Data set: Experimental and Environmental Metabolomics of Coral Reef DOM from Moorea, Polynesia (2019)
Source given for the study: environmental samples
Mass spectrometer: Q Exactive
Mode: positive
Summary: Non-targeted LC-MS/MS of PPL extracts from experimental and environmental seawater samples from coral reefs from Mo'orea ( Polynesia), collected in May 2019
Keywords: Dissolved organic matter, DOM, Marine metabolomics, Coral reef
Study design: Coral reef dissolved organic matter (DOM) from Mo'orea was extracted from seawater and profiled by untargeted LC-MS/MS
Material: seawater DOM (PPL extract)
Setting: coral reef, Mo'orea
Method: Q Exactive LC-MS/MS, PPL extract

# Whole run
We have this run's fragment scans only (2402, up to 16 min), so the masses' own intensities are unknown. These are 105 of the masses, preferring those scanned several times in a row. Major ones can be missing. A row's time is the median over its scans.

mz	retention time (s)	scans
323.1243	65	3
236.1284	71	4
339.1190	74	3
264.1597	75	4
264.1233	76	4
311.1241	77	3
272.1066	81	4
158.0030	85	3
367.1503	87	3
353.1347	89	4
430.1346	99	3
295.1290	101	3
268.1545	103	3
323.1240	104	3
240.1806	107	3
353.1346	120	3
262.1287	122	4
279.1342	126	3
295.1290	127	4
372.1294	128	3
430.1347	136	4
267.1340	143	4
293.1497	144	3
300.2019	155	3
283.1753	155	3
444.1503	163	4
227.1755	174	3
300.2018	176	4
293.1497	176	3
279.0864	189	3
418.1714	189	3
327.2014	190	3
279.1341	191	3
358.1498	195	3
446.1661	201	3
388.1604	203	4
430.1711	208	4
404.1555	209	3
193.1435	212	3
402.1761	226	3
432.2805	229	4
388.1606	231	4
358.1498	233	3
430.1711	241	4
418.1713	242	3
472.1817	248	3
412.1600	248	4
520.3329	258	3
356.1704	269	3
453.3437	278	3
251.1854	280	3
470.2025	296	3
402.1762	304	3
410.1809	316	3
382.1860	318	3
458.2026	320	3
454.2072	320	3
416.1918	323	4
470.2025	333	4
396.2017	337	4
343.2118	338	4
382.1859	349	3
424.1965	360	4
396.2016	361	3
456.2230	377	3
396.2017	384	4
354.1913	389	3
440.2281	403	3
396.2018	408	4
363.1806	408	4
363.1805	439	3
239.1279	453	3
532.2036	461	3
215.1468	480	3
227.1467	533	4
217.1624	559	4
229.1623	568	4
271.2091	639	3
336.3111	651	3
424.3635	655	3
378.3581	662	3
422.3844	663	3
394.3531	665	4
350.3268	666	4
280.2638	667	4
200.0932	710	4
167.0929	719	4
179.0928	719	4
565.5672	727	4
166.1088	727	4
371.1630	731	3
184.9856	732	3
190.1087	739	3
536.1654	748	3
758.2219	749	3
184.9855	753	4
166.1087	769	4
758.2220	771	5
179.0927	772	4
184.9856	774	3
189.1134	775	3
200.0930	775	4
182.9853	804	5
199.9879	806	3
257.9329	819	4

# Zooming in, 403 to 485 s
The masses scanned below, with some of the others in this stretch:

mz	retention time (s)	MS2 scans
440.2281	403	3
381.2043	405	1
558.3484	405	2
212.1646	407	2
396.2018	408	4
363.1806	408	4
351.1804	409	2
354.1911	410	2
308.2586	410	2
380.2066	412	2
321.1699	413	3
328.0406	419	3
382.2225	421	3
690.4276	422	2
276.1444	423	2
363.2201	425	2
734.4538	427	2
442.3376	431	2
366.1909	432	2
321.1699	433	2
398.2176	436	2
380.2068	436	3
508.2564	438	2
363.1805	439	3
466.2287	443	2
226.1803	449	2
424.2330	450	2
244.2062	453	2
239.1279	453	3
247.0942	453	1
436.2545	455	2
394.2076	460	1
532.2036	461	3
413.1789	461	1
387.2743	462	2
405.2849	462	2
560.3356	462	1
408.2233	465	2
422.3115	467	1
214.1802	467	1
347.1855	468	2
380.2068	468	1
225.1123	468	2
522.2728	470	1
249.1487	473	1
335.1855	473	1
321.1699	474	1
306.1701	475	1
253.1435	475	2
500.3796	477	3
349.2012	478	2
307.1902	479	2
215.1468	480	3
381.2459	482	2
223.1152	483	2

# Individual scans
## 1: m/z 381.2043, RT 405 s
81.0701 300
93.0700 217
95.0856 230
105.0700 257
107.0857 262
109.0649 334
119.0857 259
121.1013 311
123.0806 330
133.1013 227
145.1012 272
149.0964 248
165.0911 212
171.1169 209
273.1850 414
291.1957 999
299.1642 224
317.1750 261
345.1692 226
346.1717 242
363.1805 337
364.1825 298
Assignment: Composition C22H30NaO4+; not identified further. This ion alone may not settle the call.
Fragment ions: 81.0701: C6H9+; 93.0700: C7H9+; 95.0856: C7H11+; 105.0700: C8H9+; 107.0857: C8H11+; 109.0649: C7H9O+; 119.0857: C9H11+; 121.1013: C9H13+; 123.0806: C8H11O+; 133.1013: C10H13+; 145.1012: C11H13+; 149.0964: C10H13O+; 165.0911: C10H13O2+; 171.1169: C13H15+; 273.1850: C18H25O2+; 291.1957: C18H27O3+ loss of C4H3NaO; 299.1642: C19H23O3+ loss of C3H7NaO; 317.1750: C19H25O4+ loss of C3H5Na

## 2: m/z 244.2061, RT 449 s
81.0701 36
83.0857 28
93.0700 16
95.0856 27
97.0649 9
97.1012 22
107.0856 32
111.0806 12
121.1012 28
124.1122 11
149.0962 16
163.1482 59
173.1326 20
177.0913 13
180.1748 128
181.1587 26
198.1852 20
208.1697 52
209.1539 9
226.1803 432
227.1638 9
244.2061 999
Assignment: Composition C17H26N+; not identified further. This scan alone may not settle the call.

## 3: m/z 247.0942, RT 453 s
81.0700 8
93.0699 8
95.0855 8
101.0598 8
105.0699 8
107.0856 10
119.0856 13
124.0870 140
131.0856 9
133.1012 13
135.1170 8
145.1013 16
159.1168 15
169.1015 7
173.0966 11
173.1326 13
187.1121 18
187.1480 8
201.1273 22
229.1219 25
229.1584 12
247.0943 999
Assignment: Likely formula C12H16O4 ([M+Na]+, ion C12H16NaO4+).

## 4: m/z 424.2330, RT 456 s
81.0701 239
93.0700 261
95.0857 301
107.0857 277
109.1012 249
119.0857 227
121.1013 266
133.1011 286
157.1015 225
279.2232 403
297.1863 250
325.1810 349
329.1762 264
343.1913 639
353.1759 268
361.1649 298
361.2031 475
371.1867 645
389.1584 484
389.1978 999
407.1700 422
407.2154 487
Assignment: Likely formula C22H30O7 ([M+NH4]+, ion C22H34NO7+).
Fragment ions: 81.0701: C6H9+; 93.0700: C7H9+; 95.0857: C7H11+; 107.0857: C8H11+; 109.1012: C8H13+; 119.0857: C9H11+; 121.1013: C9H13+; 133.1011: C10H13+; 157.1015: C12H13+; 325.1810: C21H25O3+; 343.1913: C21H27O4+; 353.1759: C22H25O4+; 361.1649: C20H25O6+; 371.1867: C22H27O5+ loss of 2 H2O + NH3

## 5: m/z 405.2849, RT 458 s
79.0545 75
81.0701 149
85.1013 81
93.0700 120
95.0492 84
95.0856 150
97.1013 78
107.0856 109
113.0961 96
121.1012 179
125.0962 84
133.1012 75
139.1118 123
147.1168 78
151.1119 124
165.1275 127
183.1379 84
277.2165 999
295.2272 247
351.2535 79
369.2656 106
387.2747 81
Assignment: Tentatively the lipid MG 18:1;O3 (C21H40O7, [M+H]+).
Fragment ions: 79.0545: C6H7+; 81.0701: C6H9+; 85.1013: C6H13+; 93.0700: C7H9+; 95.0492: C6H7O+; 95.0856: C7H11+; 97.1013: C7H13+; 107.0856: C8H11+; 113.0961: C7H13O+; 121.1012: C9H13+; 125.0962: C8H13O+; 133.1012: C10H13+; 139.1118: C9H15O+; 147.1168: C11H15+; 151.1119: C10H15O+; 165.1275: C11H17O+; 183.1379: C11H19O2+; 277.2165: C18H29O2+; 295.2272: C18H31O3+; 351.2535: C21H35O4+ loss of 3 H2O; 387.2747: C21H39O6+ loss of H2O

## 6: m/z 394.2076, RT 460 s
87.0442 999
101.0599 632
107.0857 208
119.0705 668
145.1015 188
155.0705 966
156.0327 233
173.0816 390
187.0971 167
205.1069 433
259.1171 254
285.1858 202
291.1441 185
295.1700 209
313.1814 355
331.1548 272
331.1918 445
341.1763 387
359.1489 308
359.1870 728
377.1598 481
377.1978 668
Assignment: Likely formula C17H28O9 ([M+NH4]+, ion C17H32NO9+). This scan alone may not settle the call.
Fragment ions: 87.0442: C4H7O2+; 101.0599: C5H9O2+; 107.0857: C8H11+; 119.0705: C5H11O3+; 145.1015: C11H13+; 155.0705: C8H11O3+; 173.0816: C8H13O4+; 187.0971: C9H15O4+; 205.1069: C9H17O5+; 259.1171: C12H19O6+; 291.1441: C13H23O7+

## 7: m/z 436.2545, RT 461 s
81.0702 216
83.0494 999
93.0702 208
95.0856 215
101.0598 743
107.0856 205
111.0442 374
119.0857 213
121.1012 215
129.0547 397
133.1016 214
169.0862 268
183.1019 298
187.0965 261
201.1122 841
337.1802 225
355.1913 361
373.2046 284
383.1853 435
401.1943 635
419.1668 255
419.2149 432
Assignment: Likely (AA-BD)2 linear, O=C(O)CCCCC(=O)OCCCCOC(=O)CCCCC(=O)OCCCCO (C20H34O9, [M+NH4]+). This scan alone may not settle the call.
Fragment ions: 81.0702: C6H9+; 83.0494: C5H7O+; 93.0702: C7H9+; 95.0856: C7H11+; 101.0598: C5H9O2+ (*CCCCC(=O)O); 107.0856: C8H11+; 111.0442: C6H7O2+; 119.0857: C9H11+; 121.1012: C9H13+; 129.0547: C6H9O3+; 133.1016: C10H13+; 169.0862: C9H13O3+; 183.1019: C10H15O3+; 187.0965: C9H15O4+ (*CCCOC(=O)CCCCC(=O)O); 201.1122: C10H17O4+
Candidates for C20H34O9 [M+NH4]+, with the chance of each: 75% (AA-BD)2 linear, O=C(O)CCCCC(=O)OCCCCOC(=O)CCCCC(=O)OCCCCO; 25% not listed

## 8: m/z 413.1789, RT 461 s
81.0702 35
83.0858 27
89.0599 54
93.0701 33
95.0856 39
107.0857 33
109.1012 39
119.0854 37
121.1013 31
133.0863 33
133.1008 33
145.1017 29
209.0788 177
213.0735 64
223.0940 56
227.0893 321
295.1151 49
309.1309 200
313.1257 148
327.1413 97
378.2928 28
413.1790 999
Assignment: Likely formula C18H30O9 ([M+Na]+, ion C18H30NaO9+).
Fragment ions: 81.0702: C6H9+; 83.0858: C6H11+; 89.0599: C4H9O2+; 93.0701: C7H9+; 95.0856: C7H11+; 107.0857: C8H11+; 109.1012: C8H13+; 119.0854: C9H11+; 121.1013: C9H13+; 133.0863: C6H13O3+; 133.1008: C10H13+; 145.1017: C11H13+; 209.0788: C9H14NaO4+; 213.0735: C8H14NaO5+; 223.0940: C10H16NaO4+; 227.0893: C9H16NaO5+; 295.1151: C13H20NaO6+; 309.1309: C14H22NaO6+; 313.1257: C13H22NaO7+; 327.1413: C14H24NaO7+ loss of C4H6O2; 413.1790: C18H30NaO9+ (precursor)

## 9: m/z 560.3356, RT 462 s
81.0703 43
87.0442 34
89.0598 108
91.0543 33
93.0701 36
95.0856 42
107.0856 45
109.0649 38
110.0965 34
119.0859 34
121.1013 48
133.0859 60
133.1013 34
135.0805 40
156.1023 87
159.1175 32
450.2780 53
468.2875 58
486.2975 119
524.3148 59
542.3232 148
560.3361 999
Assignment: Precursor loses 2 H2O to 524.3148. Formula candidates: C28H51NO8P+ 0.81. Top candidate: [M+H]+ of C28H50NO8P. Assuming C28H51NO8P+: assigned ions: 542.3232 C28H49NO7P+, 524.3148 C28H47NO6P+, 486.2975 C25H45NO6P+, 468.2875 C25H43NO5P+, 450.2780 C25H41NO4P+, 159.1175 C12H15+, 156.1023 C8H14NO2+, 135.0805 C9H11O+, 133.1013 C10H13+, 121.1013 C9H13+, 119.0859 C9H11+, 110.0965 C7H12N+, 109.0649 C7H9O+, 107.0856 C8H11+, 95.0856 C7H11+, 93.0701 C7H9+, 91.0543 C7H7+, 87.0442 C4H7O2+, 81.0703 C6H9+.

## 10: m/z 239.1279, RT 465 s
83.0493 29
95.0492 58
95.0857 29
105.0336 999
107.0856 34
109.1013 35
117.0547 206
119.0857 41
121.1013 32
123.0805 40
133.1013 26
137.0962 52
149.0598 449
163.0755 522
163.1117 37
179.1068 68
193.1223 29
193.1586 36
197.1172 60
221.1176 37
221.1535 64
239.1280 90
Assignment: Likely formula C13H18O4 ([M+H]+, ion C13H19O4+). Class: Benzene and substituted derivatives.
Fragment ions: 95.0492: C6H7O+; 105.0336: C7H5O+; 117.0547: C5H9O3+; 119.0857: C9H11+; 137.0962: C9H13O+; 149.0598: C9H9O2+ loss of C4H10O2; 163.0755: C10H11O2+ loss of C3H8O2; 179.1068: C11H15O2+ loss of C2H4O2; 197.1172: C11H17O3+ loss of C2H2O; 239.1280: C13H19O4+ (precursor)

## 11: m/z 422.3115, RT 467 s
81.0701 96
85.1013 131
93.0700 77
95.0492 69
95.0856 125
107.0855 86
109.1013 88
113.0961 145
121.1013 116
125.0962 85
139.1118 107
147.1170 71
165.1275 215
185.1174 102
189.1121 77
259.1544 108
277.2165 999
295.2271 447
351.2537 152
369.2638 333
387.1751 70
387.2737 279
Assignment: Appears at about the same time as scan 5, and the two masses fit one molecule, C21H40O7, as [M+H]+ there and [M+NH4]+ here. Tentatively the lipid MG 18:1;O3 (C21H40O7, [M+NH4]+).
Fragment ions: 81.0701: C6H9+; 85.1013: C6H13+; 93.0700: C7H9+; 95.0492: C6H7O+; 95.0856: C7H11+; 107.0855: C8H11+; 109.1013: C8H13+; 113.0961: C7H13O+; 121.1013: C9H13+; 125.0962: C8H13O+; 139.1118: C9H15O+; 147.1170: C11H15+; 165.1275: C11H17O+; 185.1174: C10H17O3+; 189.1121: C9H17O4+; 277.2165: C18H29O2+; 295.2271: C18H31O3+; 351.2537: C21H35O4+; 369.2638: C21H37O5+ loss of 2 H2O + NH3; 387.2737: C21H39O6+ loss of H2O + NH3

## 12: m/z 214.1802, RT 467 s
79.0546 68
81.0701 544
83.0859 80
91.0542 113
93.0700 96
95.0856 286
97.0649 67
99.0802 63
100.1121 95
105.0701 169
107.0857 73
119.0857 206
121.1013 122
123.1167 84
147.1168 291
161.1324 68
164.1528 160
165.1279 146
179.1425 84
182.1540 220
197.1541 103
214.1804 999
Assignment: Composition C12H24NO2+; not identified further.
Fragment ions: 79.0546: C6H7+; 81.0701: C6H9+; 83.0859: C6H11+; 91.0542: C7H7+; 93.0700: C7H9+; 95.0856: C7H11+; 97.0649: C6H9O+; 99.0802: C6H11O+; 100.1121: C6H14N+; 105.0701: C8H9+; 107.0857: C8H11+; 119.0857: C9H11+; 121.1013: C9H13+; 123.1167: C9H15+ loss of C3H9NO2; 147.1168: C11H15+; 161.1324: C12H17+ loss of 2 H2O + NH3; 165.1279: C11H17O+; 179.1425: C12H19O+ loss of H2O + NH3; 182.1540: C11H20NO+ loss of CH4O; 197.1541: C12H21O2+ loss of NH3; 214.1804: C12H24NO2+ (precursor)

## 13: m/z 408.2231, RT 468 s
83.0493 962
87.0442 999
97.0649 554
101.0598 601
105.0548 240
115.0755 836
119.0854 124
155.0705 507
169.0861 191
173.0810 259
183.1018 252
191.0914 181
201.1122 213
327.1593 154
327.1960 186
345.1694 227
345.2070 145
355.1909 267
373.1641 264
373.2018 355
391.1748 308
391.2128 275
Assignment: Appears at about the same time as scan 8, and together they fit one molecule, C18H30O9, as [M+Na]+ there and [M+NH4]+ here. That would make the ion C18H34NO9+.
Fragment ions: 83.0493: C5H7O+; 87.0442: C4H7O2+; 97.0649: C6H9O+; 101.0598: C5H9O2+; 105.0548: C4H9O3+; 115.0755: C6H11O2+; 119.0854: C9H11+; 155.0705: C8H11O3+; 169.0861: C9H13O3+; 173.0810: C8H13O4+; 183.1018: C10H15O3+; 191.0914: C8H15O5+; 201.1122: C10H17O4+

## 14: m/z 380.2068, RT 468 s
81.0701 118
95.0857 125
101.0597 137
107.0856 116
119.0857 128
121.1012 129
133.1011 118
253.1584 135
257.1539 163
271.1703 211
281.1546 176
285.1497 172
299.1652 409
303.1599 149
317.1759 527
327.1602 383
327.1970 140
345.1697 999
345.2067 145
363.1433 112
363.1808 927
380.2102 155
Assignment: Likely formula C20H26O6 ([M+NH4]+, ion C20H30NO6+).
Fragment ions: 81.0701: C6H9+; 95.0857: C7H11+; 101.0597: C5H9O2+; 107.0856: C8H11+; 119.0857: C9H11+; 121.1012: C9H13+; 133.1011: C10H13+; 253.1584: C18H21O+; 257.1539: C17H21O2+; 271.1703: C18H23O2+; 281.1546: C19H21O2+; 285.1497: C18H21O3+; 299.1652: C19H23O3+; 303.1599: C18H23O4+ loss of C2H7NO2; 317.1759: C19H25O4+ loss of CH5NO2; 327.1602: C20H23O4+ loss of 2 H2O + NH3; 345.1697: C20H25O5+ loss of H2O + NH3; 363.1808: C20H27O6+ loss of NH3; 380.2102: C20H30NO6+ (precursor)

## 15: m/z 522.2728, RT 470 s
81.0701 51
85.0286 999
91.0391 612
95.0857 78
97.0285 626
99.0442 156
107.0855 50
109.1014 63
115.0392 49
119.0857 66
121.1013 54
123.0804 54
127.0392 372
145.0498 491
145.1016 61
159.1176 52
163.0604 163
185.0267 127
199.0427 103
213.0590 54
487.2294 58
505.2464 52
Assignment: Likely formula C24H40O9S ([M+NH4]+, ion C24H44NO9S+).
Fragment ions: 81.0701: C6H9+; 85.0286: C4H5O2+; 91.0391: C3H7O3+; 95.0857: C7H11+; 97.0285: C5H5O2+; 99.0442: C5H7O2+; 107.0855: C8H11+; 109.1014: C8H13+; 115.0392: C5H7O3+; 119.0857: C9H11+; 121.1013: C9H13+; 123.0804: C8H11O+; 127.0392: C6H7O3+; 145.0498: C6H9O4+; 145.1016: C11H13+; 159.1176: C12H15+; 163.0604: C6H11O5+; 185.0267: C8H9O3S+; 199.0427: C9H11O3S+; 213.0590: C10H13O3S+; 505.2464: C24H41O9S+ loss of NH3

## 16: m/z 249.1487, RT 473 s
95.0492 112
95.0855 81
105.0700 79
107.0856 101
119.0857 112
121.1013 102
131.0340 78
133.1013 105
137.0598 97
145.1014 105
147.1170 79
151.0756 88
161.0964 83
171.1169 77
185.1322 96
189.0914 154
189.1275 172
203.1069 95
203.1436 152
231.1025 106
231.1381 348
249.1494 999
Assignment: Likely formula C15H20O3 ([M+H]+, ion C15H21O3+). Class: Prenol lipids.
Fragment ions: 95.0492: C6H7O+; 95.0855: C7H11+; 105.0700: C8H9+; 107.0856: C8H11+; 119.0857: C9H11+; 121.1013: C9H13+; 133.1013: C10H13+; 137.0598: C8H9O2+; 145.1014: C11H13+; 147.1170: C11H15+; 151.0756: C9H11O2+ loss of C6H10O; 161.0964: C11H13O+ loss of C4H8O2; 171.1169: C13H15+ loss of C2H6O3; 185.1322: C14H17+ loss of CH2O2 + H2O; 189.0914: C12H13O2+ loss of C3H8O; 189.1275: C13H17O+ loss of C2H4O2; 203.1069: C13H15O2+ loss of C2H6O; 203.1436: C14H19O+ loss of CH2O2; 231.1381: C15H19O2+ loss of H2O; 249.1494: C15H21O3+ (precursor)

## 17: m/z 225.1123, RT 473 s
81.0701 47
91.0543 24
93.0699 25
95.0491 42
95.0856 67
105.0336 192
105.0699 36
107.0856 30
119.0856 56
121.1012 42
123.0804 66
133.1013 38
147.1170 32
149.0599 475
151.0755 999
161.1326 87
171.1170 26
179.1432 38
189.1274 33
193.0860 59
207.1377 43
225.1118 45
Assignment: Likely formula C12H16O4 ([M+H]+, ion C12H17O4+).
Fragment ions: 81.0701: C6H9+; 95.0491: C6H7O+; 95.0856: C7H11+; 105.0336: C7H5O+; 119.0856: C9H11+; 121.1012: C9H13+; 123.0804: C8H11O+; 149.0599: C9H9O2+ loss of C3H8O2; 151.0755: C9H11O2+ loss of C3H6O2; 193.0860: C11H13O3+ loss of CH4O; 225.1118: C12H17O4+ (precursor)

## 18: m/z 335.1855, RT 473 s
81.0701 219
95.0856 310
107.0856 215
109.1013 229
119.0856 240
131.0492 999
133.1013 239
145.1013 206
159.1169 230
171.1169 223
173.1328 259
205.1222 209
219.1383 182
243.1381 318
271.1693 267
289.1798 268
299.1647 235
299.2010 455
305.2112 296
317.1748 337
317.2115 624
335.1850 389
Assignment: Composition C19H27O5+; not identified further.
Fragment ions: 81.0701: C6H9+; 95.0856: C7H11+; 107.0856: C8H11+; 109.1013: C8H13+; 119.0856: C9H11+; 131.0492: C9H7O+; 133.1013: C10H13+; 145.1013: C11H13+; 159.1169: C12H15+; 171.1169: C13H15+; 173.1328: C13H17+; 205.1222: C13H17O2+; 219.1383: C14H19O2+; 243.1381: C16H19O2+ loss of C3H8O3; 271.1693: C18H23O2+ loss of CH2O2 + H2O; 289.1798: C18H25O3+ loss of CH2O2; 299.1647: C19H23O3+ loss of 2 H2O; 317.1748: C19H25O4+ loss of H2O; 335.1850: C19H27O5+ (precursor)

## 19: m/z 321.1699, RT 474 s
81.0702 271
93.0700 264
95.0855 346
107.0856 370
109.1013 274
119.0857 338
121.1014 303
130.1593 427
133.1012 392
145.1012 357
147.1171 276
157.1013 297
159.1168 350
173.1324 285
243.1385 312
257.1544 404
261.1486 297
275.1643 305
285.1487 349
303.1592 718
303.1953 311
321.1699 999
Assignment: Likely formula C18H24O5 ([M+H]+, ion C18H25O5+).
Fragment ions: 81.0702: C6H9+; 93.0700: C7H9+; 95.0855: C7H11+; 107.0856: C8H11+; 109.1013: C8H13+; 119.0857: C9H11+; 121.1014: C9H13+; 133.1012: C10H13+; 145.1012: C11H13+; 147.1171: C11H15+; 157.1013: C12H13+; 159.1168: C12H15+; 173.1324: C13H17+; 243.1385: C16H19O2+ loss of C2H6O3; 257.1544: C17H21O2+ loss of CH2O2 + H2O; 261.1486: C16H21O3+ loss of C2H4O2; 275.1643: C17H23O3+ loss of CH2O2; 285.1487: C18H21O3+ loss of 2 H2O; 303.1592: C18H23O4+ loss of H2O; 321.1699: C18H25O5+ (precursor)

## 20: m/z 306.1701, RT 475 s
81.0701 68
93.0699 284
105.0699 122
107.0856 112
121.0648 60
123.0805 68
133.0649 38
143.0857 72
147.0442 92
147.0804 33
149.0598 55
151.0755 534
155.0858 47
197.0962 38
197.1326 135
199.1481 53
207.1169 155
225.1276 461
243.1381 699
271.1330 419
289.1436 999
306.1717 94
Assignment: Likely formula C17H20O4 ([M+NH4]+, ion C17H24NO4+).
Fragment ions: 81.0701: C6H9+; 93.0699: C7H9+; 105.0699: C8H9+; 107.0856: C8H11+; 121.0648: C8H9O+; 123.0805: C8H11O+; 143.0857: C11H11+; 147.0442: C9H7O2+; 149.0598: C9H9O2+; 151.0755: C9H11O2+; 155.0858: C12H11+; 197.1326: C15H17+; 199.1481: C15H19+; 207.1169: C16H15+; 225.1276: C16H17O+; 243.1381: C16H19O2+ loss of CH5NO2; 271.1330: C17H19O3+ loss of H2O + NH3; 289.1436: C17H21O4+ loss of NH3; 306.1717: C17H24NO4+ (precursor)

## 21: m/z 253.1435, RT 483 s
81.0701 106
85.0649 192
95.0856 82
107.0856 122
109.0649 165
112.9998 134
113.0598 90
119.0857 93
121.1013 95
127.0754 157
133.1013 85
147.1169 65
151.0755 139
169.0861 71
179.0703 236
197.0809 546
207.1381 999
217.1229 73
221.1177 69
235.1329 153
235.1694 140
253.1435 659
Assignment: Likely formula C14H20O4 ([M+H]+, ion C14H21O4+).
Fragment ions: 81.0701: C6H9+; 85.0649: C5H9O+; 95.0856: C7H11+; 107.0856: C8H11+; 109.0649: C7H9O+; 113.0598: C6H9O2+; 119.0857: C9H11+; 121.1013: C9H13+; 127.0754: C7H11O2+; 133.1013: C10H13+; 147.1169: C11H15+; 151.0755: C9H11O2+; 169.0861: C9H13O3+ loss of C5H8O; 179.0703: C10H11O3+ loss of C4H10O; 197.0809: C10H13O4+ loss of C4H8; 207.1381: C13H19O2+ loss of CH2O2; 217.1229: C14H17O2+ loss of 2 H2O; 221.1177: C13H17O3+ loss of CH4O; 235.1329: C14H19O3+ loss of H2O; 253.1435: C14H21O4+ (precursor)

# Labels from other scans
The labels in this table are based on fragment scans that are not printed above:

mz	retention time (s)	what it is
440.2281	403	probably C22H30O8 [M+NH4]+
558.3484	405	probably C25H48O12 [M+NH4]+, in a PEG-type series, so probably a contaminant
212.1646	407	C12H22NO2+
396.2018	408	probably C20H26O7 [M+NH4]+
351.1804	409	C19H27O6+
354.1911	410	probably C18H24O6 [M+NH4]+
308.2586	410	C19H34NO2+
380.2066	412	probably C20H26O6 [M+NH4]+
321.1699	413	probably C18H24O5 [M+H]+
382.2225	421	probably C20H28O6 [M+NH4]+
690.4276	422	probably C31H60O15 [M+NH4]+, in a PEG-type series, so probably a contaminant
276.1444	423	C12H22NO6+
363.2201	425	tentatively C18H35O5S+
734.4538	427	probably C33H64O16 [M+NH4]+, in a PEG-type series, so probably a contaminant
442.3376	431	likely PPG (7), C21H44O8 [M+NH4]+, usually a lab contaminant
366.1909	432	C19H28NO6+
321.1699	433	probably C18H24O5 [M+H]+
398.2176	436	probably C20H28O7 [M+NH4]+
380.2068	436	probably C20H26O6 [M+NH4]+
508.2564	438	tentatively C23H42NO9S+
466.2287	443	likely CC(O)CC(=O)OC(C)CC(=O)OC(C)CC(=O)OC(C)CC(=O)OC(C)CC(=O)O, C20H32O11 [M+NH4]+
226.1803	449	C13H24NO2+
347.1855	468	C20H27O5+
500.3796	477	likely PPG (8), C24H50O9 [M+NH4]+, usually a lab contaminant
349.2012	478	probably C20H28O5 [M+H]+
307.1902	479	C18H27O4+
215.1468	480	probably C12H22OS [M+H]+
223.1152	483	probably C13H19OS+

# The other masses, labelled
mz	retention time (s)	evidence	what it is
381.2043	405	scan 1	probably C22H30NaO4+
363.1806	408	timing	probably [M+H]+ of the molecule that gives 380.2066 (C20H26O6)
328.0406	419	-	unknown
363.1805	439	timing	probably [M+H-H2O]+ of the molecule that gives 398.2176 (C20H28O7)
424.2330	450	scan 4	probably C22H30O7 [M+NH4]+
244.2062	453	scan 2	probably C17H26N+
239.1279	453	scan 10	probably C13H18O4 [M+H]+
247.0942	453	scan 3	probably C12H16O4 [M+Na]+
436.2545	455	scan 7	likely (AA-BD)2 linear, C20H34O9 [M+NH4]+, usually a lab contaminant
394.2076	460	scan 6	probably C17H28O9 [M+NH4]+
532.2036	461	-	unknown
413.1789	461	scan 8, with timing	probably [M+Na]+ of the molecule that gives 408.2233 (C18H30O9)
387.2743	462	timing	probably [M+H-H2O]+ of the molecule that gives 405.2849 (tentatively MG 18:1;O3)
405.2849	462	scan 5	tentatively MG 18:1;O3, C21H40O7 [M+H]+
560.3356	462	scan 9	unknown
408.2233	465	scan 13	probably C18H30O9 [M+NH4]+
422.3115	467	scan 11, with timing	probably [M+NH4]+ of the molecule that gives 405.2849 (tentatively MG 18:1;O3)
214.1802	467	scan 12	C12H24NO2+
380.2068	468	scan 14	probably C20H26O6 [M+NH4]+
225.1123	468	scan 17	probably C12H16O4 [M+H]+
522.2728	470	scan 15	probably C24H40O9S [M+NH4]+
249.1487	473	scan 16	probably C15H20O3 [M+H]+
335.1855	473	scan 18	C19H27O5+
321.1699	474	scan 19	probably C18H24O5 [M+H]+
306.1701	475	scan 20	probably C17H20O4 [M+NH4]+
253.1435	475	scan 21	probably C14H20O4 [M+H]+
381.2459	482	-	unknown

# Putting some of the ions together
- At 412 s, 2 masses probably come from one molecule, C20H26O6: 380.2066 [M+NH4]+ and 363.1806 [M+H]+.
- At 436 s, 2 masses probably come from one molecule, C20H28O7: 398.2176 [M+NH4]+ and 363.1805 [M+H-H2O]+.
- At 462 s, 3 masses probably come from one molecule, tentatively MG 18:1;O3 (C21H40O7): 405.2849 [M+H]+, 422.3115 [M+NH4]+ and 387.2743 [M+H-H2O]+.
- At 465 s, 2 masses probably come from one molecule, C18H30O9: 408.2233 [M+NH4]+ and 413.1789 [M+Na]+.